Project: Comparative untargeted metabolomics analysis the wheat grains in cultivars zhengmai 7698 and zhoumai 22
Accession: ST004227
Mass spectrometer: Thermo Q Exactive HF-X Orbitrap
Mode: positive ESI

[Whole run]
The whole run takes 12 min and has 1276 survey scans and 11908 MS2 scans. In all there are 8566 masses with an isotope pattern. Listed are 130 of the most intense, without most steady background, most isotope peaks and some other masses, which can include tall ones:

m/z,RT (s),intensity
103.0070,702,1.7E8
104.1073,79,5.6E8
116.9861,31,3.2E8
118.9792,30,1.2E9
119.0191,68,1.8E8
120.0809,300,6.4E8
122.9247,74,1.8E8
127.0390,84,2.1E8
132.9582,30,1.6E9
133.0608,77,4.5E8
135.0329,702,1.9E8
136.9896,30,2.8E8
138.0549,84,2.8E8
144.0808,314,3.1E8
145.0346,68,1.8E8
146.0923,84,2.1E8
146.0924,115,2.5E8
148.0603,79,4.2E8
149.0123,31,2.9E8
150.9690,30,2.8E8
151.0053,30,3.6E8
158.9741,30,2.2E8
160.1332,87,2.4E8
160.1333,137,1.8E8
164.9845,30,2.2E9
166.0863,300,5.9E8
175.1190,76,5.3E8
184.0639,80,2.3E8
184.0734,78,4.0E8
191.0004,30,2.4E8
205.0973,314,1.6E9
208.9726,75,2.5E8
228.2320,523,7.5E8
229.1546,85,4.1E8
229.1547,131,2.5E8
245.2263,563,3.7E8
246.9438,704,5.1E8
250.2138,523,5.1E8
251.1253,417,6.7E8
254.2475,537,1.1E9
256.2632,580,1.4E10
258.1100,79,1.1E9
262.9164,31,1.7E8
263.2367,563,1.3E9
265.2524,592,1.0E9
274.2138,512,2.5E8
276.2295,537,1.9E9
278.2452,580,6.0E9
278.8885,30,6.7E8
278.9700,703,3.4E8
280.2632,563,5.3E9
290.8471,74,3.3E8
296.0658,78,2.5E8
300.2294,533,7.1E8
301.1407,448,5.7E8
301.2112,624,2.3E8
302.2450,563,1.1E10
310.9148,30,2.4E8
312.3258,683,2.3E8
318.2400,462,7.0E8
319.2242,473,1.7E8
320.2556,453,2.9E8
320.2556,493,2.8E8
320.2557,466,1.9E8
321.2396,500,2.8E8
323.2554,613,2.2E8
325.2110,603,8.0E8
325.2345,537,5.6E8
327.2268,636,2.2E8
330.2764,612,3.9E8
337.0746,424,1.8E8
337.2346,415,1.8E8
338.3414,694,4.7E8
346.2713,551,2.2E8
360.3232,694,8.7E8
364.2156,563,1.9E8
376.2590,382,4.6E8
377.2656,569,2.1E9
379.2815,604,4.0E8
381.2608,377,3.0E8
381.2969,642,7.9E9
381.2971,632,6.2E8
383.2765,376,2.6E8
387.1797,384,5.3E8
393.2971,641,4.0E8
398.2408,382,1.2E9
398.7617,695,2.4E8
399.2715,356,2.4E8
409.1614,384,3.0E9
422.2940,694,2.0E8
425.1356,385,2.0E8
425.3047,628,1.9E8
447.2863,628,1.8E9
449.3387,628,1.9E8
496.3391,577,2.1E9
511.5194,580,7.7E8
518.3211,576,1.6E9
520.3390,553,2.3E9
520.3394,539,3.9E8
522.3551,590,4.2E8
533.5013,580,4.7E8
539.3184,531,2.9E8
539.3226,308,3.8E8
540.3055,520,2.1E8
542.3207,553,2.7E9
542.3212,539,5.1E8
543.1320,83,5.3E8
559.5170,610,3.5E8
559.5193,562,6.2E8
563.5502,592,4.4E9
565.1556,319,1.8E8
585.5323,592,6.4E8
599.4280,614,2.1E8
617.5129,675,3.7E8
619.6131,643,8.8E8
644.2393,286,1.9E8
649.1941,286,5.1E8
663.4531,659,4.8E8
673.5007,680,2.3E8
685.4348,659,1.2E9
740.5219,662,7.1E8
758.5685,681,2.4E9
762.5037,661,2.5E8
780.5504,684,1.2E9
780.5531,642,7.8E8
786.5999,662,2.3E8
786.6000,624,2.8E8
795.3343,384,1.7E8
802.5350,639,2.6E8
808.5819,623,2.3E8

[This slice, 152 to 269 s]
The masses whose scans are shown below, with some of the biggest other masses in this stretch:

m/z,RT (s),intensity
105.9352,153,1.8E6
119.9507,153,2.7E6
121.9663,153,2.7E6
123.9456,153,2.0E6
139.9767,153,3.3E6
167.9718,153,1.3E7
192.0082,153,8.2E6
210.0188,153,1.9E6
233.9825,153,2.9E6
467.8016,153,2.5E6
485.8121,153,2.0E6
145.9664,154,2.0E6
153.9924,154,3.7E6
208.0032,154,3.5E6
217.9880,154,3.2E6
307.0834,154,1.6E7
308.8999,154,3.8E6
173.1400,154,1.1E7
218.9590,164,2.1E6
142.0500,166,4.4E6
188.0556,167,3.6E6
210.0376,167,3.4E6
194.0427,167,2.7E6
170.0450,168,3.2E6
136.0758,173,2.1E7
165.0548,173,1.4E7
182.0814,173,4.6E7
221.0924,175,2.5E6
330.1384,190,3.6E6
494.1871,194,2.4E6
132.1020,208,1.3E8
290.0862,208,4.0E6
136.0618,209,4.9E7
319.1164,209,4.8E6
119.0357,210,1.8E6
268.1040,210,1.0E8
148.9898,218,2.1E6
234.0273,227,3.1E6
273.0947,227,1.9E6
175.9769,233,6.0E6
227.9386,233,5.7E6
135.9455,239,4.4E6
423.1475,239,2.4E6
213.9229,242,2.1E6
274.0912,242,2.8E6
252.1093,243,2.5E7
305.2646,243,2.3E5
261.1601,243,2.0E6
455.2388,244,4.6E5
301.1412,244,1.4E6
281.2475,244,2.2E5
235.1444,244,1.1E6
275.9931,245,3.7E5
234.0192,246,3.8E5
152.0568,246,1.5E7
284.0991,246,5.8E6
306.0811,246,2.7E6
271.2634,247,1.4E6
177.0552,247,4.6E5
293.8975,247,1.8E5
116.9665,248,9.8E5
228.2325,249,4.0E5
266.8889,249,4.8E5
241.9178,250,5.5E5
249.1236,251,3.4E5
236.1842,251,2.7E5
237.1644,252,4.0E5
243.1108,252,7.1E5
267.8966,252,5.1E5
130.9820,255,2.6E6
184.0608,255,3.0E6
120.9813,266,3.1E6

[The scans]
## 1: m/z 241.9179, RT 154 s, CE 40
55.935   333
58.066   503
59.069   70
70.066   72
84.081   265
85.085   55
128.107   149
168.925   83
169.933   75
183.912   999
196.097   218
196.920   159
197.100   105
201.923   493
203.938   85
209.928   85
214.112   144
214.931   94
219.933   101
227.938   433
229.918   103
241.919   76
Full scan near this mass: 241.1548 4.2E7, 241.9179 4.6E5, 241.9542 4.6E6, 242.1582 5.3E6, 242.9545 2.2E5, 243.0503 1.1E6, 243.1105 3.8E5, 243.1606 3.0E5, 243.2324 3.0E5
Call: Reads as iron adduct ion (FeC3H6O7S+). The spectrum may be mixed.

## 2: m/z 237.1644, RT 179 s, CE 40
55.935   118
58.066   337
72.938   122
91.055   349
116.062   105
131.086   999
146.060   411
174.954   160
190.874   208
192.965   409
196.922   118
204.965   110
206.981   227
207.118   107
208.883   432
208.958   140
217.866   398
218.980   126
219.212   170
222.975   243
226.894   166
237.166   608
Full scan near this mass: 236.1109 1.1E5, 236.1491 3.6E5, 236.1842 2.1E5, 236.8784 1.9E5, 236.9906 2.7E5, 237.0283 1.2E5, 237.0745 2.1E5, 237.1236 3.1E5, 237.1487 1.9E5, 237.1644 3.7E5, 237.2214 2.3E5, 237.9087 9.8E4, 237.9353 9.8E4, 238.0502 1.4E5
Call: Low-mass fragments fit 131.086 C10H11+, 91.055 C7H7+, 58.066 C3H8N+. The spectrum may be mixed.

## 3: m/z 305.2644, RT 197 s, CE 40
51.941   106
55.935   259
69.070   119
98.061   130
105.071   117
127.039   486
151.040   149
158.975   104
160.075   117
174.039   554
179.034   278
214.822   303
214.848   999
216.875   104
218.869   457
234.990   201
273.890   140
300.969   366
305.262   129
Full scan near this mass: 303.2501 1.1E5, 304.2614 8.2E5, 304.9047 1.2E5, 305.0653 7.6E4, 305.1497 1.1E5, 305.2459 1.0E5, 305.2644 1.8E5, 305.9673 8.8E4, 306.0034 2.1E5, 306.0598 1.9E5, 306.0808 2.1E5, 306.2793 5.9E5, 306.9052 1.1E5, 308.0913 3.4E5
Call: Low-mass fragments fit 105.071 C8H9+, 98.061 C5H8NO+, 69.070 C5H9+. The spectrum may be mixed.

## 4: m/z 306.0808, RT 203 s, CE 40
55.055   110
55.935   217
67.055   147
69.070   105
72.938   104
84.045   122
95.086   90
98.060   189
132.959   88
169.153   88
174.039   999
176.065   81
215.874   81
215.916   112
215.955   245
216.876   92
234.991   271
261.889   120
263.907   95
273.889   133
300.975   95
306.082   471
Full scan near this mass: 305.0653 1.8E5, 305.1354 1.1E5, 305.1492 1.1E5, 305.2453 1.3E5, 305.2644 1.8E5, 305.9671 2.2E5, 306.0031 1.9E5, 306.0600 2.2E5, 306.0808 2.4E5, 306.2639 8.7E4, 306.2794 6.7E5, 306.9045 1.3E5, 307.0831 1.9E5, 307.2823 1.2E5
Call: Mass differences fit C5H8O4 to 174.039. Low-mass fragments fit 98.060 C5H8NO+, 95.086 C7H11+, 84.045 C4H6NO+, 69.070 C5H9+, 67.055 C5H7+, 55.055 C4H7+. The spectrum may be mixed.

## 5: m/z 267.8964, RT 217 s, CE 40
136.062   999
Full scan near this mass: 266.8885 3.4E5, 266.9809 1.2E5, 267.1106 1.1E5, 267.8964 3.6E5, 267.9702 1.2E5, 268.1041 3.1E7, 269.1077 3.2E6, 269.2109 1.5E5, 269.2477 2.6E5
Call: Likely inorganic or metal-containing ion. A better scan would help confirm this. The spectrum may be mixed.

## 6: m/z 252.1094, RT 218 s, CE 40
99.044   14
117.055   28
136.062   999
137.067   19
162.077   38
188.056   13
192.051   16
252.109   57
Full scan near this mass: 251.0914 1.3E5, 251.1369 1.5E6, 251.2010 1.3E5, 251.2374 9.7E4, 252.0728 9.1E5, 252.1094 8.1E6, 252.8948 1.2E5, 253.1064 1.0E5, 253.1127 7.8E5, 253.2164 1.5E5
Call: Tentatively Deoxyadenosine, Nc1ncnc2c1ncn2C1CC(O)C(CO)O1 (C10H13N5O3, [M+H]+).
Peak formulas, by exact mass: 136.062: C5H6N5+ (C5H8O3 lost) | 252.109: C10H14N5O3+ (precursor)
Structure candidates for C10H13N5O3 [M+H]+, most likely first: Deoxyadenosine, Nc1ncnc2c1ncn2C1CC(O)C(CO)O1, p=0.56 | 5'-deoxyadenosine, CC1OC(n2cnc3c(N)ncnc32)C(O)C1O, p=0.05 | other, p=0.39

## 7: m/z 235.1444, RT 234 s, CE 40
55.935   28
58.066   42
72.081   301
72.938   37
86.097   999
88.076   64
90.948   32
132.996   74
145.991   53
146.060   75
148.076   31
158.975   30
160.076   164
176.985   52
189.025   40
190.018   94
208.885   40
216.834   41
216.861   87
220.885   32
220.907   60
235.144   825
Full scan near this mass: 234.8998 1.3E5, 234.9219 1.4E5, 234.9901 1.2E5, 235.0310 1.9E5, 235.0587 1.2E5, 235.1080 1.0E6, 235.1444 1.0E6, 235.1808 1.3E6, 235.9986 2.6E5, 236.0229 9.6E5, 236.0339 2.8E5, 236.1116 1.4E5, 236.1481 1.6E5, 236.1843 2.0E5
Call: [M+H]+ of C13H18N2O2; a weak lead is CC(O)CNCCc1c[nH]c2ccc(O)cc12 or something close to it. The call may need more than this one scan. The spectrum may be mixed.
Peak formulas, by exact mass: 58.066: C3H8N+ (C10H11NO2 lost) | 72.081: C4H10N+ (C9H9NO2 lost) | 86.097: C5H12N+ (C8H7NO2 lost) | 88.076: C4H10NO+ (C9H9NO lost) | 146.060: C9H8NO+ (C4H11NO lost) | 160.076: C10H10NO+ (C3H9NO lost) | 235.144: C13H19N2O2+ (precursor)
Structure candidates for C13H18N2O2 [M+H]+, most likely first: CC(O)CNCCc1c[nH]c2ccc(O)cc12, p=0.38 | CC(CO)NCCc1c[nH]c2ccc(O)cc12, p=0.03 | other, p=0.59

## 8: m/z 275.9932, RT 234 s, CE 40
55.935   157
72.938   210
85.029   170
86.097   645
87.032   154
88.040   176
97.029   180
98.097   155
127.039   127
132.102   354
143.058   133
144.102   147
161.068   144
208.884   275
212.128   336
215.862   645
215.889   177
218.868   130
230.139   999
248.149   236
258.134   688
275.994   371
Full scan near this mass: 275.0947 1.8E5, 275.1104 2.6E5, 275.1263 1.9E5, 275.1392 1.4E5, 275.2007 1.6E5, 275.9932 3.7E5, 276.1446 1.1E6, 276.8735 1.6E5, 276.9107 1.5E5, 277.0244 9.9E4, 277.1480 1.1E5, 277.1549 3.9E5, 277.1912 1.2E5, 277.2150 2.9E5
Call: Likely inorganic or metal-containing ion. A better scan would help confirm this. The spectrum may be mixed.

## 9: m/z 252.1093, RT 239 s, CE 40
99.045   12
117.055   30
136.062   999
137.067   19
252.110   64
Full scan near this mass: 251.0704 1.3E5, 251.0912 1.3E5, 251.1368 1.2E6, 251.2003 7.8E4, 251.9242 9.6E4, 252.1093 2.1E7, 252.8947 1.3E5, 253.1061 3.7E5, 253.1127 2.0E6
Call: Tentatively Deoxyadenosine, Nc1ncnc2c1ncn2C1CC(O)C(CO)O1 (C10H13N5O3, [M+H]+).
Peak formulas, by exact mass: 136.062: C5H6N5+ (C5H8O3 lost) | 252.110: C10H14N5O3+ (precursor)
Structure candidates for C10H13N5O3 [M+H]+, most likely first: Deoxyadenosine, Nc1ncnc2c1ncn2C1CC(O)C(CO)O1, p=0.56 | 5'-deoxyadenosine, CC1OC(n2cnc3c(N)ncnc32)C(O)C1O, p=0.05 | other, p=0.39

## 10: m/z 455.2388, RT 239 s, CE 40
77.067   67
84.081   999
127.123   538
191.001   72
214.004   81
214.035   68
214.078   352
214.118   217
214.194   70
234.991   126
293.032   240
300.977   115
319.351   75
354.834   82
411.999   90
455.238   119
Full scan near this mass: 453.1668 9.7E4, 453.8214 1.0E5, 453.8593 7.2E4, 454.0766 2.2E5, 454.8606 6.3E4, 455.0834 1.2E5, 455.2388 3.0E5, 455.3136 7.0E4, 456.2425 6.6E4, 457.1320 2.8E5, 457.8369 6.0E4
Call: Low-mass fragments fit 127.123 C7H15N2+, 84.081 C5H10N+.

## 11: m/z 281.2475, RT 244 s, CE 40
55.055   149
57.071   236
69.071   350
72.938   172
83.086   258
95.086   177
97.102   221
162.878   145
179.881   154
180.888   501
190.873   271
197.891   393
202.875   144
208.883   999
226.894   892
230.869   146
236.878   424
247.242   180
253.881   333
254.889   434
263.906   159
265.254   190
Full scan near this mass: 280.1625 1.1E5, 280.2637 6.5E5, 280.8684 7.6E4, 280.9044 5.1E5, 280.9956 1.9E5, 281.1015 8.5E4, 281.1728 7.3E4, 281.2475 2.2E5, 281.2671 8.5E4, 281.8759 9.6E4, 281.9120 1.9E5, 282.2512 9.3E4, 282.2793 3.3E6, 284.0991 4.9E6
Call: Best ion formula, uncertain: C18H33O2+. The call may need more than this one scan. Much of the strong signal is not assigned to this ion. The spectrum may be mixed.

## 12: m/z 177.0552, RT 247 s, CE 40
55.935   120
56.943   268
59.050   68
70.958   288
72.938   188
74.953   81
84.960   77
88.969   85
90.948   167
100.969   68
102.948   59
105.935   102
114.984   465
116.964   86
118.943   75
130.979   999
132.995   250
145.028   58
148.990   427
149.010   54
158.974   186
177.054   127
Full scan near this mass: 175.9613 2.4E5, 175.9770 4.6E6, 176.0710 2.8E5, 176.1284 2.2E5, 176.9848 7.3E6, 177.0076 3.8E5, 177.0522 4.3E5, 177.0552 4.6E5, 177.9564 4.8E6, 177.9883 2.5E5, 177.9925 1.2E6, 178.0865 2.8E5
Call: Best ion formula, uncertain: C10H9O3+. Possibly formed in the source. Much of the strong signal is not assigned to this ion. The spectrum may be mixed.

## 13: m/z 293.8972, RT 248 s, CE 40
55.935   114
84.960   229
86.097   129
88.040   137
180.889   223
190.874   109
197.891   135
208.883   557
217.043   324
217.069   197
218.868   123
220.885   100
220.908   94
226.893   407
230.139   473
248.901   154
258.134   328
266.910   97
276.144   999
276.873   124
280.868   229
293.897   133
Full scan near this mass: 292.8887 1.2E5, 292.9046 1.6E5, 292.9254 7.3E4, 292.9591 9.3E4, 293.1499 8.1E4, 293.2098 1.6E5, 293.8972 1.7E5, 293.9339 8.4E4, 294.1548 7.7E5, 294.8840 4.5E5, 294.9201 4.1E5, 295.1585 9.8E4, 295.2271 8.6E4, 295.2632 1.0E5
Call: Low-mass fragments fit 88.040 C3H6NO2+, 86.097 C5H12N+. The spectrum may be mixed.

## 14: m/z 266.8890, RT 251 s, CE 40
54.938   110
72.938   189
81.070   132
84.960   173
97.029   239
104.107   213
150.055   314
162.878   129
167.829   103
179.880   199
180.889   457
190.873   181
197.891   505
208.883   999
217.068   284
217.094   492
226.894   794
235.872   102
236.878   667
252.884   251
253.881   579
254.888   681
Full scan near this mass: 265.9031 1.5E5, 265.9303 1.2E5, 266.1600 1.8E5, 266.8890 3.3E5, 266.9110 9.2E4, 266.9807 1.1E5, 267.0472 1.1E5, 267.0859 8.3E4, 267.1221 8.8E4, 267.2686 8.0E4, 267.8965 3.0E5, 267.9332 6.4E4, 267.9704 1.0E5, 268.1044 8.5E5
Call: Likely inorganic or metal-containing ion. The spectrum may be mixed.

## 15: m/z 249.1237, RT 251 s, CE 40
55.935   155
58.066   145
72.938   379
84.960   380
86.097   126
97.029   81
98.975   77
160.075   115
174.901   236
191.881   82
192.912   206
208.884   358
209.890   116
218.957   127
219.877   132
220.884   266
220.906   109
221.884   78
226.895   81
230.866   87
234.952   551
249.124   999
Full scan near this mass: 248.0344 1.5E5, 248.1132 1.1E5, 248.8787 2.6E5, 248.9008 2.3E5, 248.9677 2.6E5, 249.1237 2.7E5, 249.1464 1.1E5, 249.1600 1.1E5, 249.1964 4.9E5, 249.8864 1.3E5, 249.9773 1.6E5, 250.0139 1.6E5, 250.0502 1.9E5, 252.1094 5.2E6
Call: Likely inorganic or metal-containing ion. The spectrum may be mixed.

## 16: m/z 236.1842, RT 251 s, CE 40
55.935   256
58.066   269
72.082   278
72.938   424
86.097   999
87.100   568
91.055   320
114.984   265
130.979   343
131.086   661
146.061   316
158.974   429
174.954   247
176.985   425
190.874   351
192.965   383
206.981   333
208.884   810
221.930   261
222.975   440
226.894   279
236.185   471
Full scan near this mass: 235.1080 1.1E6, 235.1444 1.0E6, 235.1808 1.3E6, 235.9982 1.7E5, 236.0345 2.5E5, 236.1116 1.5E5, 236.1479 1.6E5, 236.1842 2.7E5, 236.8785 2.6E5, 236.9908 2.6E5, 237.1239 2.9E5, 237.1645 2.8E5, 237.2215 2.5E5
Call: Best ion formula, uncertain: C14H23N2O+. What was isolated is the M+1 isotope of that ion. The spectrum may be mixed.

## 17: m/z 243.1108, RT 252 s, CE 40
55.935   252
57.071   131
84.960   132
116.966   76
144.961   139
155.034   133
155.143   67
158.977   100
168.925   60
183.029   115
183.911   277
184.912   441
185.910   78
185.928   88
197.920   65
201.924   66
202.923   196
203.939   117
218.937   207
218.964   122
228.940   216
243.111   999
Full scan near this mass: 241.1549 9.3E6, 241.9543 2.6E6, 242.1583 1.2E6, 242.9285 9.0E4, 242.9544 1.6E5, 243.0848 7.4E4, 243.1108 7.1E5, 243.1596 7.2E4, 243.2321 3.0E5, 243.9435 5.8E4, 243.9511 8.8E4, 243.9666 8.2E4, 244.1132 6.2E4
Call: Ion formula C12H16N2NaO2+; adduct and structure open. Another ion of the same compound would help confirm this. The spectrum may be mixed.

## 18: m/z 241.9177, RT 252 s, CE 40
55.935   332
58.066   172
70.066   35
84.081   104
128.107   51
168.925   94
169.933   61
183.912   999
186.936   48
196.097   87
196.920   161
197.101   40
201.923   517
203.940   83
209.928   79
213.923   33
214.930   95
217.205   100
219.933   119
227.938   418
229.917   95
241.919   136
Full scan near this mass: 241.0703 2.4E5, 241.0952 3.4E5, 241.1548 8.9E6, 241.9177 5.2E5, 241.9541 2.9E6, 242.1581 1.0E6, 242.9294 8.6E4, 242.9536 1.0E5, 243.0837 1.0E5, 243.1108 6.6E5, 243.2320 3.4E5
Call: Reads as iron adduct ion (FeC3H6O7S+). The spectrum may be mixed.

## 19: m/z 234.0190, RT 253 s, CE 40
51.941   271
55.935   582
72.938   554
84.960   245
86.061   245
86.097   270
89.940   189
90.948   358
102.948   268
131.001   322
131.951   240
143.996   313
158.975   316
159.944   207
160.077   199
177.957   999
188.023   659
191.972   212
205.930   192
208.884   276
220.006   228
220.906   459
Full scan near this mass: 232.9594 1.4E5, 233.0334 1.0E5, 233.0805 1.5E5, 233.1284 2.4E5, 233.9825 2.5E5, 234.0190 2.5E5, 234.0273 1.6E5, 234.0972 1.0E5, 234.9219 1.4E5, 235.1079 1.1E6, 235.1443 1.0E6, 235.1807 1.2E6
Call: Likely inorganic or metal-containing ion. The spectrum may be mixed.

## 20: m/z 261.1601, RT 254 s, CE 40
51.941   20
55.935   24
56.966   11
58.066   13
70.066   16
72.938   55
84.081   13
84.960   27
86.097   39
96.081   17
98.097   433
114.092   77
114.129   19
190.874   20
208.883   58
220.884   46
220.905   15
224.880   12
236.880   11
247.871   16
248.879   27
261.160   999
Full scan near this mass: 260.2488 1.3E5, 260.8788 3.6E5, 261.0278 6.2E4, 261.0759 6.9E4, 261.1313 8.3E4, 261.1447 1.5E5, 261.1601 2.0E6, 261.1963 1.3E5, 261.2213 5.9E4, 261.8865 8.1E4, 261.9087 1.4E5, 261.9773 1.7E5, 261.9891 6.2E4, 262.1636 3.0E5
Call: Low-mass fragments fit 114.092 C6H12NO+, 98.097 C6H12N+, 86.097 C5H12N+. Ranked ion formulas (unconfirmed): C15H21N2O2+ 0.44.

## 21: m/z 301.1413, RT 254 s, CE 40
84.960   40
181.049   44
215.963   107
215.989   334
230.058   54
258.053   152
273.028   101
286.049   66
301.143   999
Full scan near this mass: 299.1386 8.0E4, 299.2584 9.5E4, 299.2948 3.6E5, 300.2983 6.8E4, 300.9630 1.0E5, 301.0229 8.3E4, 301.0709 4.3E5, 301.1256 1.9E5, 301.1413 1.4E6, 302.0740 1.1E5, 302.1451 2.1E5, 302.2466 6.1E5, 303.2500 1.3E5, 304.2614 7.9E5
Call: Ion formula C16H22NaO4+; adduct and structure open. Another ion of the same compound would help confirm this.

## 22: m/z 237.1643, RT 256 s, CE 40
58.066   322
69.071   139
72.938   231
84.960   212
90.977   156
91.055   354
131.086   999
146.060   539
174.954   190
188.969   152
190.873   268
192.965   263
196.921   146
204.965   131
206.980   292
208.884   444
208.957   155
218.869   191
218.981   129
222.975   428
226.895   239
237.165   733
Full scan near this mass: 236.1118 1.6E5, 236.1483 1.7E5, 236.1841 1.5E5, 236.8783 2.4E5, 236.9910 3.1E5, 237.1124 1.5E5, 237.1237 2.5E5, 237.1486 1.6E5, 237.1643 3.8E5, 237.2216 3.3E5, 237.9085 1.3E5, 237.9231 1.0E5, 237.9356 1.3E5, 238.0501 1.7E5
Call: Low-mass fragments fit 131.086 C10H11+, 91.055 C7H7+, 58.066 C3H8N+. The spectrum may be mixed.

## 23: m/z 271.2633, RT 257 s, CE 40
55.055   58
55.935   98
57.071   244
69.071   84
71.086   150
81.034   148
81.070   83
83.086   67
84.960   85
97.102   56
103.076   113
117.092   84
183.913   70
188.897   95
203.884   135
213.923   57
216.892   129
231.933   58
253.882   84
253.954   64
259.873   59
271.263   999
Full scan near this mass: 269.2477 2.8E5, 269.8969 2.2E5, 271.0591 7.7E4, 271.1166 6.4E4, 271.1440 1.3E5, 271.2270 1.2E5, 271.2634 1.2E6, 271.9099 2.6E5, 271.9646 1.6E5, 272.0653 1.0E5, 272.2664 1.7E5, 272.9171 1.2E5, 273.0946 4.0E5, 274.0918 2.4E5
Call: Likely formula C17H34O2 ([M+H]+, ion C17H35O2+).

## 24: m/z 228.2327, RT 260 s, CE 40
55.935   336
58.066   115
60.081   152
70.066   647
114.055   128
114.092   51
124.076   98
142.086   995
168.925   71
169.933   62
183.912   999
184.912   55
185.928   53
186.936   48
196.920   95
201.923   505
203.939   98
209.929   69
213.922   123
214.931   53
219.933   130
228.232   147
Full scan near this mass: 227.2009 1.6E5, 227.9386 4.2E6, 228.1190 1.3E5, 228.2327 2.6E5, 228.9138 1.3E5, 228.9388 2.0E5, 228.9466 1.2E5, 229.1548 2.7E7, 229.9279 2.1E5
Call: Low-mass fragments fit 114.092 C6H12NO+, 70.066 C4H8N+, 60.081 C3H10N+, 58.066 C3H8N+. The spectrum may be mixed.

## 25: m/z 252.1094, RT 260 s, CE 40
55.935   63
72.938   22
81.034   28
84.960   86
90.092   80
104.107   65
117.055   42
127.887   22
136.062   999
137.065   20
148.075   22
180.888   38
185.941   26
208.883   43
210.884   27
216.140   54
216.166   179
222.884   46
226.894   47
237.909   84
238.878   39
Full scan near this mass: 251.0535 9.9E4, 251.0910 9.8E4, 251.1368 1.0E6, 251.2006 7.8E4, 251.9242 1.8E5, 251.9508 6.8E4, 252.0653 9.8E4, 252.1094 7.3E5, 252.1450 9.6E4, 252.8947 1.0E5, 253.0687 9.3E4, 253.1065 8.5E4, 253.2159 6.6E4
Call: [M+H]+ of C10H13N5O3; a weak lead is cordycepin, Nc1ncnc2c1ncn2C1OC(CO)CC1O or something close to it. A better scan would help confirm this.
Peak formulas, by exact mass: 117.055: C5H9O3+ (C5H5N5 lost) | 136.062: C5H6N5+ (C5H8O3 lost)
Structure candidates for C10H13N5O3 [M+H]+, most likely first: cordycepin, Nc1ncnc2c1ncn2C1OC(CO)CC1O, p=0.18 | 5'-deoxyadenosine, CC1OC(n2cnc3c(N)ncnc32)C(O)C1O, p=0.05 | other, p=0.77

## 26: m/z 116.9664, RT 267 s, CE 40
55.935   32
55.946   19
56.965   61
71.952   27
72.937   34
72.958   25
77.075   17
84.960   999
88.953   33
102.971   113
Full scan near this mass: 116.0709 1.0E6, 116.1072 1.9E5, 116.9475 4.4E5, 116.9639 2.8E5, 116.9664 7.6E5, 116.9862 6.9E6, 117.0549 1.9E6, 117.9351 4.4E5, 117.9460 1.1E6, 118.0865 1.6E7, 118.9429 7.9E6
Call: Likely inorganic or metal-containing ion. The spectrum may be mixed.

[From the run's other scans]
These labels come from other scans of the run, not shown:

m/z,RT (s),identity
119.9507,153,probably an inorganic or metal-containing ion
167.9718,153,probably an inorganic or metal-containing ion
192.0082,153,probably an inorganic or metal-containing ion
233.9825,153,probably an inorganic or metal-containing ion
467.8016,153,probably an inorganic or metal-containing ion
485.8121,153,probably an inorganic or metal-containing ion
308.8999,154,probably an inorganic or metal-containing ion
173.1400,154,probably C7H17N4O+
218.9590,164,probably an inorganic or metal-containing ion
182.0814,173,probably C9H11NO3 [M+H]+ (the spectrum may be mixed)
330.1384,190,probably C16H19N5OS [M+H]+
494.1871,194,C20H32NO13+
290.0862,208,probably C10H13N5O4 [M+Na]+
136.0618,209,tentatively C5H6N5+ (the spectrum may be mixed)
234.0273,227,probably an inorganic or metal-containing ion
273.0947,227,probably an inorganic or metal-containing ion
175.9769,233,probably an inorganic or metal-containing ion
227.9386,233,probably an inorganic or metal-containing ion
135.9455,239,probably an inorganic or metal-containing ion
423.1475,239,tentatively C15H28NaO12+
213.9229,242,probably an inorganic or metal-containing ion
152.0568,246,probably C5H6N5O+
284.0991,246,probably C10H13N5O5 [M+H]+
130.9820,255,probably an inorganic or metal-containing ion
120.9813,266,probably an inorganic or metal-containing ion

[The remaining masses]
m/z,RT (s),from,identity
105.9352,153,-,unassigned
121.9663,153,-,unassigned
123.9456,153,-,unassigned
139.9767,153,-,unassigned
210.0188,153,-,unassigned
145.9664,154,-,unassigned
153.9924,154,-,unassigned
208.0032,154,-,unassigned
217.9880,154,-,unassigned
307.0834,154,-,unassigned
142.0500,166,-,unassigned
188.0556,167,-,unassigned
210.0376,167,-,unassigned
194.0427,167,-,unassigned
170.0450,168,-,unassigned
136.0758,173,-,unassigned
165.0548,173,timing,probably [M+H-NH3]+ of the molecule that gives 182.0814 (C9H11NO3)
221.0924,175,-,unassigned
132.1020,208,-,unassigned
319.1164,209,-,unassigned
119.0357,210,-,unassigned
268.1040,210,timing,probably [M+H]+ of the molecule that gives 290.0862 (C10H13N5O4)
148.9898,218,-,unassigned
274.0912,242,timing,probably [M+Na]+ of the molecule that gives 252.1093 (tentatively Deoxyadenosine)
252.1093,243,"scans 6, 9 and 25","tentatively Deoxyadenosine, C10H13N5O3 [M+H]+"
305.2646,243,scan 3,unassigned
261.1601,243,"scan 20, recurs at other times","unassigned (perhaps background, or a peak's tail)"
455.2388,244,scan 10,unassigned
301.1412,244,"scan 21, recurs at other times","probably C16H22NaO4+ (perhaps background, or a peak's tail)"
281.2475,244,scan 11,tentatively C18H33O2+ (the spectrum may be mixed)
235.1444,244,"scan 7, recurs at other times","tentatively CC(O)CNCCc1c[nH]c2ccc(O)cc12 or an isomer, C13H18N2O2 [M+H]+ (the spectrum may be mixed) (perhaps background, or a peak's tail)"
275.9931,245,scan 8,probably an inorganic or metal-containing ion
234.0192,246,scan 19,probably an inorganic or metal-containing ion
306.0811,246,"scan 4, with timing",probably [M+Na]+ of the molecule that gives 284.0991 (C10H13N5O5)
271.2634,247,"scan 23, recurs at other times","probably C17H34O2 [M+H]+ (perhaps background, or a peak's tail)"
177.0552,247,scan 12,tentatively C10H9O3+ (the spectrum may be mixed)
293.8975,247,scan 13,unassigned
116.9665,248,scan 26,probably an inorganic or metal-containing ion
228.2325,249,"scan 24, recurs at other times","unassigned (perhaps background, or a peak's tail)"
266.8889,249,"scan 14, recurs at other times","probably an inorganic or metal-containing ion (perhaps background, or a peak's tail)"
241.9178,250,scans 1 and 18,probably an iron adduct ion
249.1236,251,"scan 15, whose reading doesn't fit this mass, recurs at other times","unassigned (perhaps background, or a peak's tail)"
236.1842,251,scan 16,perhaps an isotope peak of C14H23N2O+
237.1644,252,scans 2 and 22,unassigned
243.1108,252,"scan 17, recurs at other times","probably C12H16N2NaO2+ (the spectrum may be mixed) (perhaps background, or a peak's tail)"
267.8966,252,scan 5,probably an inorganic or metal-containing ion
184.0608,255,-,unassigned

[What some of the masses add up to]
- At 173 s, 2 masses probably come from one molecule, C9H11NO3: 182.0814 [M+H]+ and 165.0548 [M+H-NH3]+.
- At 208 s, 2 masses probably come from one molecule, C10H13N5O4: 290.0862 [M+Na]+ and 268.1040 [M+H]+.
- At 243 s, 2 masses probably come from one molecule, tentatively Deoxyadenosine (C10H13N5O3): 252.1093 [M+H]+ and 274.0912 [M+Na]+.
- At 246 s, 2 masses probably come from one molecule, C10H13N5O5: 284.0991 [M+H]+ and 306.0811 [M+Na]+.